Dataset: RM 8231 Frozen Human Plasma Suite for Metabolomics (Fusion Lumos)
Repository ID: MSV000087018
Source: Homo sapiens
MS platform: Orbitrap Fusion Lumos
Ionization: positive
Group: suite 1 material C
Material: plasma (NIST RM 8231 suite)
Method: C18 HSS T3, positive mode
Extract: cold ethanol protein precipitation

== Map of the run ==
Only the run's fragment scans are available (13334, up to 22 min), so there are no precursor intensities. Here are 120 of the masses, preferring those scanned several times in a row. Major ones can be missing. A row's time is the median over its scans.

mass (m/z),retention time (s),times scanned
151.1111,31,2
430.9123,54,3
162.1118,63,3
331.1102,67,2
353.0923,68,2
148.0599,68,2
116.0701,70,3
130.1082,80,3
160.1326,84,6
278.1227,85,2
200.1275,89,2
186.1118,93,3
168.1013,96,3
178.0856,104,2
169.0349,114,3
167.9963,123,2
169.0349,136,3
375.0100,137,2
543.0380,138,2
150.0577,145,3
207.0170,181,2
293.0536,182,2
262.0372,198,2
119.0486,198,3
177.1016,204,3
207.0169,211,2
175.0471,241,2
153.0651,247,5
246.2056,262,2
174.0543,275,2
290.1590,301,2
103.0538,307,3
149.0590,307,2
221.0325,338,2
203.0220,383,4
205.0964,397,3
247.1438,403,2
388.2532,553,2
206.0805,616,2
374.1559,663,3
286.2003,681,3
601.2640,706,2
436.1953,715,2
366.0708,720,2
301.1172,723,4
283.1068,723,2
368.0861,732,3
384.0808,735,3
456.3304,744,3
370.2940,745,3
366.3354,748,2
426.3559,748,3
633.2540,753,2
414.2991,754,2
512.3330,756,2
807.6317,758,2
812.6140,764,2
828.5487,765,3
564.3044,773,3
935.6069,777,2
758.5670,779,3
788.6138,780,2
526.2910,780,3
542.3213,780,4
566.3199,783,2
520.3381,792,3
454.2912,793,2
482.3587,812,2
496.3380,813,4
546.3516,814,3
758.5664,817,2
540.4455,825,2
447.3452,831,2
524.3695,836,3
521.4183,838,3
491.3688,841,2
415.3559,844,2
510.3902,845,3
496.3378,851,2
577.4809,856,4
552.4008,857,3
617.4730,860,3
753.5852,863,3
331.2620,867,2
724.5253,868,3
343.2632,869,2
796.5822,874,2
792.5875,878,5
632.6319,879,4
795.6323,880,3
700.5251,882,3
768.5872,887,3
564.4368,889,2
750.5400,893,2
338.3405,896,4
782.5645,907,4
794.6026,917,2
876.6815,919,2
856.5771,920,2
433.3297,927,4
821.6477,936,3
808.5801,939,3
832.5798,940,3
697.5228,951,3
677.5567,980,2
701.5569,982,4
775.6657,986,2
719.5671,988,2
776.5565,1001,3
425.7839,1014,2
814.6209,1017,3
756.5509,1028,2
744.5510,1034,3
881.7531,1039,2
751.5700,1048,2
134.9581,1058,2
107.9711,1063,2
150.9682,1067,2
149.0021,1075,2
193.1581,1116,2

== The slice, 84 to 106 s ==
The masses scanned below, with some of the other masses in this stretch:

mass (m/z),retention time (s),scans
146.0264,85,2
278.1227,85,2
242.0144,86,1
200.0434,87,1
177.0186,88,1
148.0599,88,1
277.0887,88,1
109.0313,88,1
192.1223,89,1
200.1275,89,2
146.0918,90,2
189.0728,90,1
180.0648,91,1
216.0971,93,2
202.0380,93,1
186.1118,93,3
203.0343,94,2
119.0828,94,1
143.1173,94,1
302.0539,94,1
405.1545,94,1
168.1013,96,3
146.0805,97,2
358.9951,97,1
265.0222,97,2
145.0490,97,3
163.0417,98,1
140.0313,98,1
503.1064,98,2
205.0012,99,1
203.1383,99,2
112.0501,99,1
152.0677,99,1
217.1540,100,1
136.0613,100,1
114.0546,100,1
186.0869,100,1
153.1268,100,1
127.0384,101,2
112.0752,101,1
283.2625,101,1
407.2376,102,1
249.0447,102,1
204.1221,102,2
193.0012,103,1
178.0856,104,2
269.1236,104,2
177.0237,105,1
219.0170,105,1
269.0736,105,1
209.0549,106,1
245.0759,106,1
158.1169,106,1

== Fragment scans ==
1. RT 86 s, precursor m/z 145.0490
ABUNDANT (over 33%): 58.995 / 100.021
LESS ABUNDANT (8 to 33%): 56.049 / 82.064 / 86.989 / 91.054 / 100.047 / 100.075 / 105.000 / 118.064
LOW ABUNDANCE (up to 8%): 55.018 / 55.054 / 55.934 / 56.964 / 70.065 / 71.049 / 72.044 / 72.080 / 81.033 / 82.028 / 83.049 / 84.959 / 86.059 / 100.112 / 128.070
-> Tentative composition C6H9O4+. A better scan would help confirm this. Some main peaks are unassigned, so the spectrum may be mixed.

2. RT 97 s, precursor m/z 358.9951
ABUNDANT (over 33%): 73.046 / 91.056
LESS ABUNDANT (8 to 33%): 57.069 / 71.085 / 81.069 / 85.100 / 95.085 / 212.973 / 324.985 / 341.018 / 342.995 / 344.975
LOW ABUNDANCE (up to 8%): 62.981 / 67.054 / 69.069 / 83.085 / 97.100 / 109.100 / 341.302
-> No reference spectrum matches. Formula: undetermined. Low-mass fragments fit 109.100 C8H13+, 97.100 C7H13+, 95.085 C7H11+, 85.100 C6H13+, 81.069 C6H9+, 71.085 C5H11+, 67.054 C5H7+, 57.069 C4H9+.

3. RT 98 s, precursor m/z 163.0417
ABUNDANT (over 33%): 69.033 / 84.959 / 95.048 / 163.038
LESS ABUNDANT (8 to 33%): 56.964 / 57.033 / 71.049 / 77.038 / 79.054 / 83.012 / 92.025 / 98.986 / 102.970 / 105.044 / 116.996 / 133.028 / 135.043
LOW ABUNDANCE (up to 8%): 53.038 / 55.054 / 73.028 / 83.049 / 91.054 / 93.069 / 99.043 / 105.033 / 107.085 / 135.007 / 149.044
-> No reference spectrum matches. Formula: undetermined. Low-mass fragments fit 99.043 C5H7O2+, 83.049 C5H7O+, 73.028 C3H5O2+, 71.049 C4H7O+, 69.033 C4H5O+, 57.033 C3H5O+, 55.054 C4H7+, 53.038 C4H5+.

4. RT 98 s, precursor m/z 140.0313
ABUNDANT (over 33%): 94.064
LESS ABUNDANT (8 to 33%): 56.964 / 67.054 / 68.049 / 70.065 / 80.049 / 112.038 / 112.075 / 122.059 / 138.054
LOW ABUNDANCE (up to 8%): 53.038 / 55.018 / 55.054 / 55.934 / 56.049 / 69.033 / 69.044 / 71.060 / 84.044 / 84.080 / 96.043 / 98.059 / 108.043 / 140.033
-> Tentative composition C6H6NO3+. Some main peaks are unassigned, so the spectrum may be mixed.

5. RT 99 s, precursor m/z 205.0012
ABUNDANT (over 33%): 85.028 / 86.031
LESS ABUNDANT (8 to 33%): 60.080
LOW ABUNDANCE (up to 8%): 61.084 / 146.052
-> Probably not a sample metabolite as such: calcium adduct ion, CaC5H9O6+. A better scan would help confirm this. (p = 0.77)

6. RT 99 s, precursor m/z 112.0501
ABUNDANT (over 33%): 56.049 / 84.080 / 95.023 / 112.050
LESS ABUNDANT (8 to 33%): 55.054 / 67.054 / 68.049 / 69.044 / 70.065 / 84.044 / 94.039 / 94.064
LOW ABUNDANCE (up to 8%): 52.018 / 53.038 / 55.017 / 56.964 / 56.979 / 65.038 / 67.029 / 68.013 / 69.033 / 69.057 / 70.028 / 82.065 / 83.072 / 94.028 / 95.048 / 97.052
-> [M+H]+ of C4H5N3O; a weak lead is Cytosine, N=c1ccnc(O)[nH]1 or something close to it. (p = 0.61). Class: Diazines.
Peaks: m/z 112.050 C4H6N3O+ (precursor); m/z 95.023 C4H3N2O+ (loss of NH3); m/z 94.039 C4H4N3+ (loss of H2O); m/z 70.028 C3H4NO+ (loss of CH2N2); m/z 69.044 C3H5N2+ (loss of HNCO); m/z 68.013 C3H2NO+ (loss of CH4N2); m/z 67.029 C3H3N2+ (loss of CH3NO); m/z 56.049 C3H6N+ (loss of CN2O); m/z 55.017 C3H3O+ (loss of CH3N3); m/z 52.018 C3H2N+ (loss of CH4N2O)
Ranked candidates for C4H5N3O [M+H]+: Cytosine, N=c1ccnc(O)[nH]1 (42%); 1-hydroxypyrimidin-4-imine, N=c1ccn(O)cn1 (5%); something else (53%)

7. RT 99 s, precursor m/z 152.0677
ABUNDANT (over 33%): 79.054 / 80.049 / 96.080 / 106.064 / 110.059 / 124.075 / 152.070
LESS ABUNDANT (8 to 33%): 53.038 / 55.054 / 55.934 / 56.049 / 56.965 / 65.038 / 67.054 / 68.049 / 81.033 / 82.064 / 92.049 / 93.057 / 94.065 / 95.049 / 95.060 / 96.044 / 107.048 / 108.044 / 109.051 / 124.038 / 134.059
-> Ion formula C6H11NNaO2+; adduct and structure open. Another ion of the same compound would help confirm this. (p = 0.97).
Peaks: m/z 110.059 C6H8NO+; m/z 96.044 C5H6NO+; m/z 95.049 C6H7O+; m/z 94.065 C6H8N+; m/z 93.057 C6H7N+•; m/z 92.049 C6H6N+; m/z 82.064 C5H8N+ (loss of CH3NaO2); m/z 81.033 C5H5O+; m/z 80.049 C5H6N+; m/z 79.054 C6H7+; m/z 68.049 C4H6N+ (loss of C2H5NaO2); m/z 67.054 C5H7+ (loss of CH4NNaO2); m/z 65.038 C5H5+; m/z 56.049 C3H6N+ (loss of C3H5NaO2); m/z 55.054 C4H7+ (loss of C2H4NNaO2); m/z 53.038 C4H5+ (loss of C2H6NNaO2)

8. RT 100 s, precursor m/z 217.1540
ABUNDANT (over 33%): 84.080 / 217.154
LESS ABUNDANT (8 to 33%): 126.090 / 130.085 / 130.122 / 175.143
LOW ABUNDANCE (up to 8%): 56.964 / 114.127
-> [M+H]+ of C10H20N2O3; best candidate, uncertain: N2-acetyl,N6,N6-dimethyllysine, CC(=O)NC(CCCCN(C)C)C(=O)O. (p = 0.69).
Peaks: m/z 217.154 C10H21N2O3+ (precursor); m/z 175.143 C8H19N2O2+ (loss of C2H2O); m/z 130.122 C7H16NO+ (loss of C3H5NO2); m/z 130.085 C6H12NO2+ (loss of C4H9NO); m/z 126.090 C7H12NO+ (loss of C3H9NO2); m/z 114.127 C7H16N+; m/z 84.080 C5H10N+
Ranked candidates for C10H20N2O3 [M+H]+: N2-acetyl,N6,N6-dimethyllysine, CC(=O)NC(CCCCN(C)C)C(=O)O (69%); something else (31%)

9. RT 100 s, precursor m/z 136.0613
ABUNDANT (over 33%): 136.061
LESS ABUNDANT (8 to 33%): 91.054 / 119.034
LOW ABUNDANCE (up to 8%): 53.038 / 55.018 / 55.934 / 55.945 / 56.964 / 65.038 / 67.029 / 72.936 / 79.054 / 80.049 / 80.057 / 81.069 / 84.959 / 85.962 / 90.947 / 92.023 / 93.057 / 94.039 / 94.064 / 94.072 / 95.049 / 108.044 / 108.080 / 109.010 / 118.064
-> Ion formula C5H6N5+; adduct and structure open.

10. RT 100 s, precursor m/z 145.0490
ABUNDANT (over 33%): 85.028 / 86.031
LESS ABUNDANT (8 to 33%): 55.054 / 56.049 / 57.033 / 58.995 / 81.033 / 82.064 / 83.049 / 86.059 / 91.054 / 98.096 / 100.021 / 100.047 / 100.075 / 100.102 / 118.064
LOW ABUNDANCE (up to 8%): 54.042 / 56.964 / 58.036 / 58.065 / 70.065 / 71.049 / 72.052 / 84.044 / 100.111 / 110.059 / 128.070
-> Ion formula C6H9O4+; adduct and structure open. Some main peaks are unassigned, so the spectrum may be mixed.

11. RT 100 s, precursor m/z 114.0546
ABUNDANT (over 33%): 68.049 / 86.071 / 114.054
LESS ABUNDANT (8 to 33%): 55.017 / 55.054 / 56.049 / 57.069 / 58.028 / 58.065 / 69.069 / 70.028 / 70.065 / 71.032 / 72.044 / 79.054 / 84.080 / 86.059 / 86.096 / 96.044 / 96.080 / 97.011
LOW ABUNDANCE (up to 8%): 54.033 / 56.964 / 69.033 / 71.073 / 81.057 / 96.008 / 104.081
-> Likely formula C5H7NO2 ([M+H]+, ion C5H8NO2+). (p = 0.86).
Peaks: m/z 114.054 C5H8NO2+ (precursor); m/z 96.044 C5H6NO+ (loss of H2O); m/z 86.059 C4H8NO+ (loss of CO); m/z 72.044 C3H6NO+ (loss of C2H2O); m/z 70.065 C4H8N+ (loss of CO2); m/z 70.028 C3H4NO+ (loss of C2H4O); m/z 69.033 C4H5O+ (loss of CH3NO); m/z 68.049 C4H6N+ (loss of CH2O2); m/z 58.065 C3H8N+ (loss of C2O2); m/z 58.028 C2H4NO+ (loss of C3H4O); m/z 56.049 C3H6N+ (loss of C2H2O2); m/z 55.054 C4H7+ (loss of CHNO2); m/z 55.017 C3H3O+ (loss of C2H5NO); m/z 54.033 C3H4N+ (loss of C2H4O2)

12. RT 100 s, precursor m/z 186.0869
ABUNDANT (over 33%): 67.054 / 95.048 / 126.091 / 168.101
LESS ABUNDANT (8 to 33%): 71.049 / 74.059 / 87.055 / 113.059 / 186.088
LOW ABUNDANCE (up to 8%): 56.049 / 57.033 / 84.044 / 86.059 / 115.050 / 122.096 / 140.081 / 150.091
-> Tentative composition C7H12N3O3+. The call may need more than this one scan.

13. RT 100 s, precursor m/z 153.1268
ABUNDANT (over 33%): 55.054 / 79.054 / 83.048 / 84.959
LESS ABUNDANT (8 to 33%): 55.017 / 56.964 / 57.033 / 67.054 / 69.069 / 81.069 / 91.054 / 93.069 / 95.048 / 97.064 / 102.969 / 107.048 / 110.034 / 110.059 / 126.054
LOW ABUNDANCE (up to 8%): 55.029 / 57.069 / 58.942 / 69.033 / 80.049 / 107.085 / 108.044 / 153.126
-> Likely formula C10H16O ([M+H]+, ion C10H17O+). (p = 0.72).
Peaks: m/z 153.126 C10H17O+ (precursor); m/z 107.085 C8H11+ (loss of C2H6O); m/z 97.064 C6H9O+ (loss of C4H8); m/z 95.048 C6H7O+ (loss of C4H10); m/z 93.069 C7H9+ (loss of C3H8O); m/z 91.054 C7H7+; m/z 83.048 C5H7O+ (loss of C5H10); m/z 81.069 C6H9+ (loss of C4H8O); m/z 79.054 C6H7+ (loss of C4H10O); m/z 69.069 C5H9+ (loss of C5H8O); m/z 69.033 C4H5O+ (loss of C6H12); m/z 67.054 C5H7+ (loss of C5H10O); m/z 57.069 C4H9+ (loss of C6H8O); m/z 57.033 C3H5O+ (loss of C7H12); m/z 55.054 C4H7+ (loss of C6H10O); m/z 55.017 C3H3O+ (loss of C7H14)
Ranked candidates for C10H16O [M+H]+: 2,4-Decadienal, CCCCCC=CC=CC=O (25%); dec-1-en-4-yn-3-ol, C=CC(O)C#CCCCCC (5%); something else (70%)

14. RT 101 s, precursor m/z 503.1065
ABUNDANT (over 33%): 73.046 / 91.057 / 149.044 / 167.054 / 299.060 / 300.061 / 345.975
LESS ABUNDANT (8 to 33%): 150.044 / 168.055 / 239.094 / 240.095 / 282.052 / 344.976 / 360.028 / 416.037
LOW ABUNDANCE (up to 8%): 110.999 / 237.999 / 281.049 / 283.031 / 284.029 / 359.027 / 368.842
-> Likely siloxane background ion. (p = 0.95)

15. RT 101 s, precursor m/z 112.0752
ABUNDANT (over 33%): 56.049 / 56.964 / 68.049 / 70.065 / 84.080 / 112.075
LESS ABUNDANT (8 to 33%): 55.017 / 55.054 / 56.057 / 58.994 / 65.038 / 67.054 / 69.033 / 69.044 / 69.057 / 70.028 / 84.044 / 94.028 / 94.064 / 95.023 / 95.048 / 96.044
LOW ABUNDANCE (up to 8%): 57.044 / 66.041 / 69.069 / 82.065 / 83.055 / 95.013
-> Ion formula C6H10NO+; adduct and structure open. (p = 1.00).
Peaks: m/z 112.075 C6H10NO+ (precursor); m/z 96.044 C5H6NO+ (loss of CH4); m/z 95.048 C6H7O+ (loss of NH3); m/z 94.064 C6H8N+ (loss of H2O); m/z 84.080 C5H10N+ (loss of CO); m/z 84.044 C4H6NO+ (loss of C2H4); m/z 82.065 C5H8N+ (loss of CH2O); m/z 70.065 C4H8N+ (loss of C2H2O); m/z 70.028 C3H4NO+ (loss of C3H6); m/z 69.069 C5H9+ (loss of HNCO); m/z 69.033 C4H5O+ (loss of C2H5N); m/z 68.049 C4H6N+ (loss of C2H4O); m/z 67.054 C5H7+ (loss of CH3NO); m/z 65.038 C5H5+ (loss of CH5NO); m/z 56.049 C3H6N+ (loss of C3H4O); m/z 55.054 C4H7+ (loss of C2H3NO); m/z 55.017 C3H3O+ (loss of C3H7N)

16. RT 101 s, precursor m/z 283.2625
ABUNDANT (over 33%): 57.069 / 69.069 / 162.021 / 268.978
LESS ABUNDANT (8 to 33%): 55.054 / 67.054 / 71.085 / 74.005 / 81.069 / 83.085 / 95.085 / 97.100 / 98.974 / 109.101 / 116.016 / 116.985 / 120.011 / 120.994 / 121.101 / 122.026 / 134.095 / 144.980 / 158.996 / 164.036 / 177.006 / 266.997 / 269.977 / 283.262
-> Likely formula C18H34O2 ([M+H]+, ion C18H35O2+). Some main peaks are unassigned, so the spectrum may be mixed.

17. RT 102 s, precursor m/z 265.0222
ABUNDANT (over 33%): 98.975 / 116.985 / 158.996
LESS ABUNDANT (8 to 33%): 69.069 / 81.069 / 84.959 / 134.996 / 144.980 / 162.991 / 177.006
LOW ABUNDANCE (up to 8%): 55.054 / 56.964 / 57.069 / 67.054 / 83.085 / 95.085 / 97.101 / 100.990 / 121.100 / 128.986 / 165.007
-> Probably not a sample metabolite as such: calcium adduct ion, CaC7H13O8+. A better scan would help confirm this. (p = 0.90)

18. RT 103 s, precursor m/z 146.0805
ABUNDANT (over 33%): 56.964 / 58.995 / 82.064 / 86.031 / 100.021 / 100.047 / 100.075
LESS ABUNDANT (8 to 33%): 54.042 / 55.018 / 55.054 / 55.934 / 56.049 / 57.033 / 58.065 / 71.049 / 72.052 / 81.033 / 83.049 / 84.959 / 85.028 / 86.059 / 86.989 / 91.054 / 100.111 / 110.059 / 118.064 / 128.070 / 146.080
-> Ion formula C6H12NO3+; adduct and structure open. A better scan would help confirm this. Some main peaks are unassigned, so the spectrum may be mixed.

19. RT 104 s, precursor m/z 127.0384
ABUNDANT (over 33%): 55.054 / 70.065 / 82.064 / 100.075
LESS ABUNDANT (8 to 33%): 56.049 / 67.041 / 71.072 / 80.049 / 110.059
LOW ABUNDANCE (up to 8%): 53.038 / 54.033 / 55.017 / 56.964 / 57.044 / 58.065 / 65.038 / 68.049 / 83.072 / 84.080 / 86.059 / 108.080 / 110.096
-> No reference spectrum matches. Formula: undetermined. Low-mass fragments fit 65.038 C5H5+, 57.044 C2H5N2+, 55.054 C4H7+, 54.033 C3H4N+, 53.038 C4H5+.

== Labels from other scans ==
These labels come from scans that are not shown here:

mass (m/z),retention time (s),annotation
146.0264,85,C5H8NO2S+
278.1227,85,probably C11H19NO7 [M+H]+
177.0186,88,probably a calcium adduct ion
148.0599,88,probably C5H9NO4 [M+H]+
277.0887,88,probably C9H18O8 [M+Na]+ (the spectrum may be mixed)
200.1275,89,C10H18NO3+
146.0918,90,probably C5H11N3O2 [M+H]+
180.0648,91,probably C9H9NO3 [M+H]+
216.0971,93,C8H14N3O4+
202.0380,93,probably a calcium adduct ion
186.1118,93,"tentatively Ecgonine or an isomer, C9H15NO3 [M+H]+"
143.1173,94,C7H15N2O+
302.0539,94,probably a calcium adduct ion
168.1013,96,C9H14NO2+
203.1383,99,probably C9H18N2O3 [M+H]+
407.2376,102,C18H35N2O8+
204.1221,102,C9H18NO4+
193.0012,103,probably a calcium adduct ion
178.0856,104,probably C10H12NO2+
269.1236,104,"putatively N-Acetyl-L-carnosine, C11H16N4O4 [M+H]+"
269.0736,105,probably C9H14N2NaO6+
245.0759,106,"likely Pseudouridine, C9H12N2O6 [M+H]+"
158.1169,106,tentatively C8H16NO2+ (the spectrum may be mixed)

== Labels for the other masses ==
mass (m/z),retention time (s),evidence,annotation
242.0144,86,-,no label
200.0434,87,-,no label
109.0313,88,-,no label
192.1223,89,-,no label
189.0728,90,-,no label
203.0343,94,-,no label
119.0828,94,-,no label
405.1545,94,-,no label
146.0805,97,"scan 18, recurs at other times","probably C6H12NO3+ (the spectrum may be mixed) (perhaps background, or a peak's tail)"
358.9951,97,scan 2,no label
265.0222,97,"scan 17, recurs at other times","probably a calcium adduct ion (perhaps background, or a peak's tail)"
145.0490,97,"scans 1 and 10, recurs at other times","tentatively C6H9O4+ (the spectrum may be mixed) (perhaps background, or a peak's tail)"
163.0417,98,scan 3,no label
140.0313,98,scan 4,tentatively C6H6NO3+ (the spectrum may be mixed)
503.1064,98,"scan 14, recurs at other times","probably a siloxane background ion (perhaps background, or a peak's tail)"
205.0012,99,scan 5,probably a calcium adduct ion
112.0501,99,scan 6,"tentatively Cytosine or an isomer, C4H5N3O [M+H]+"
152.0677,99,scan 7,probably C6H11NNaO2+
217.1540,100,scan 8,"tentatively N2-acetyl,N6,N6-dimethyllysine, C10H20N2O3 [M+H]+"
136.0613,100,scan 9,probably C5H6N5+
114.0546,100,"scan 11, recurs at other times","probably C5H7NO2 [M+H]+ (perhaps background, or a peak's tail)"
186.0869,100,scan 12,tentatively C7H12N3O3+
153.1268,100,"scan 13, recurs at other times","probably C10H16O [M+H]+ (perhaps background, or a peak's tail)"
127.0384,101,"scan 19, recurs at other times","no label (perhaps background, or a peak's tail)"
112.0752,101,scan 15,C6H10NO+
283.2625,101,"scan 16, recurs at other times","probably C18H34O2 [M+H]+ (the spectrum may be mixed) (perhaps background, or a peak's tail)"
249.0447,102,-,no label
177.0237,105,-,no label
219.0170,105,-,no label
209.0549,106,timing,probably [M+H-2H2O]+ of the molecule that gives 245.0759 (likely Pseudouridine)

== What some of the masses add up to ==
- At 106 s, 2 masses probably come from one molecule, likely Pseudouridine (C9H12N2O6): 245.0759 [M+H]+ and 209.0549 [M+H-2H2O]+.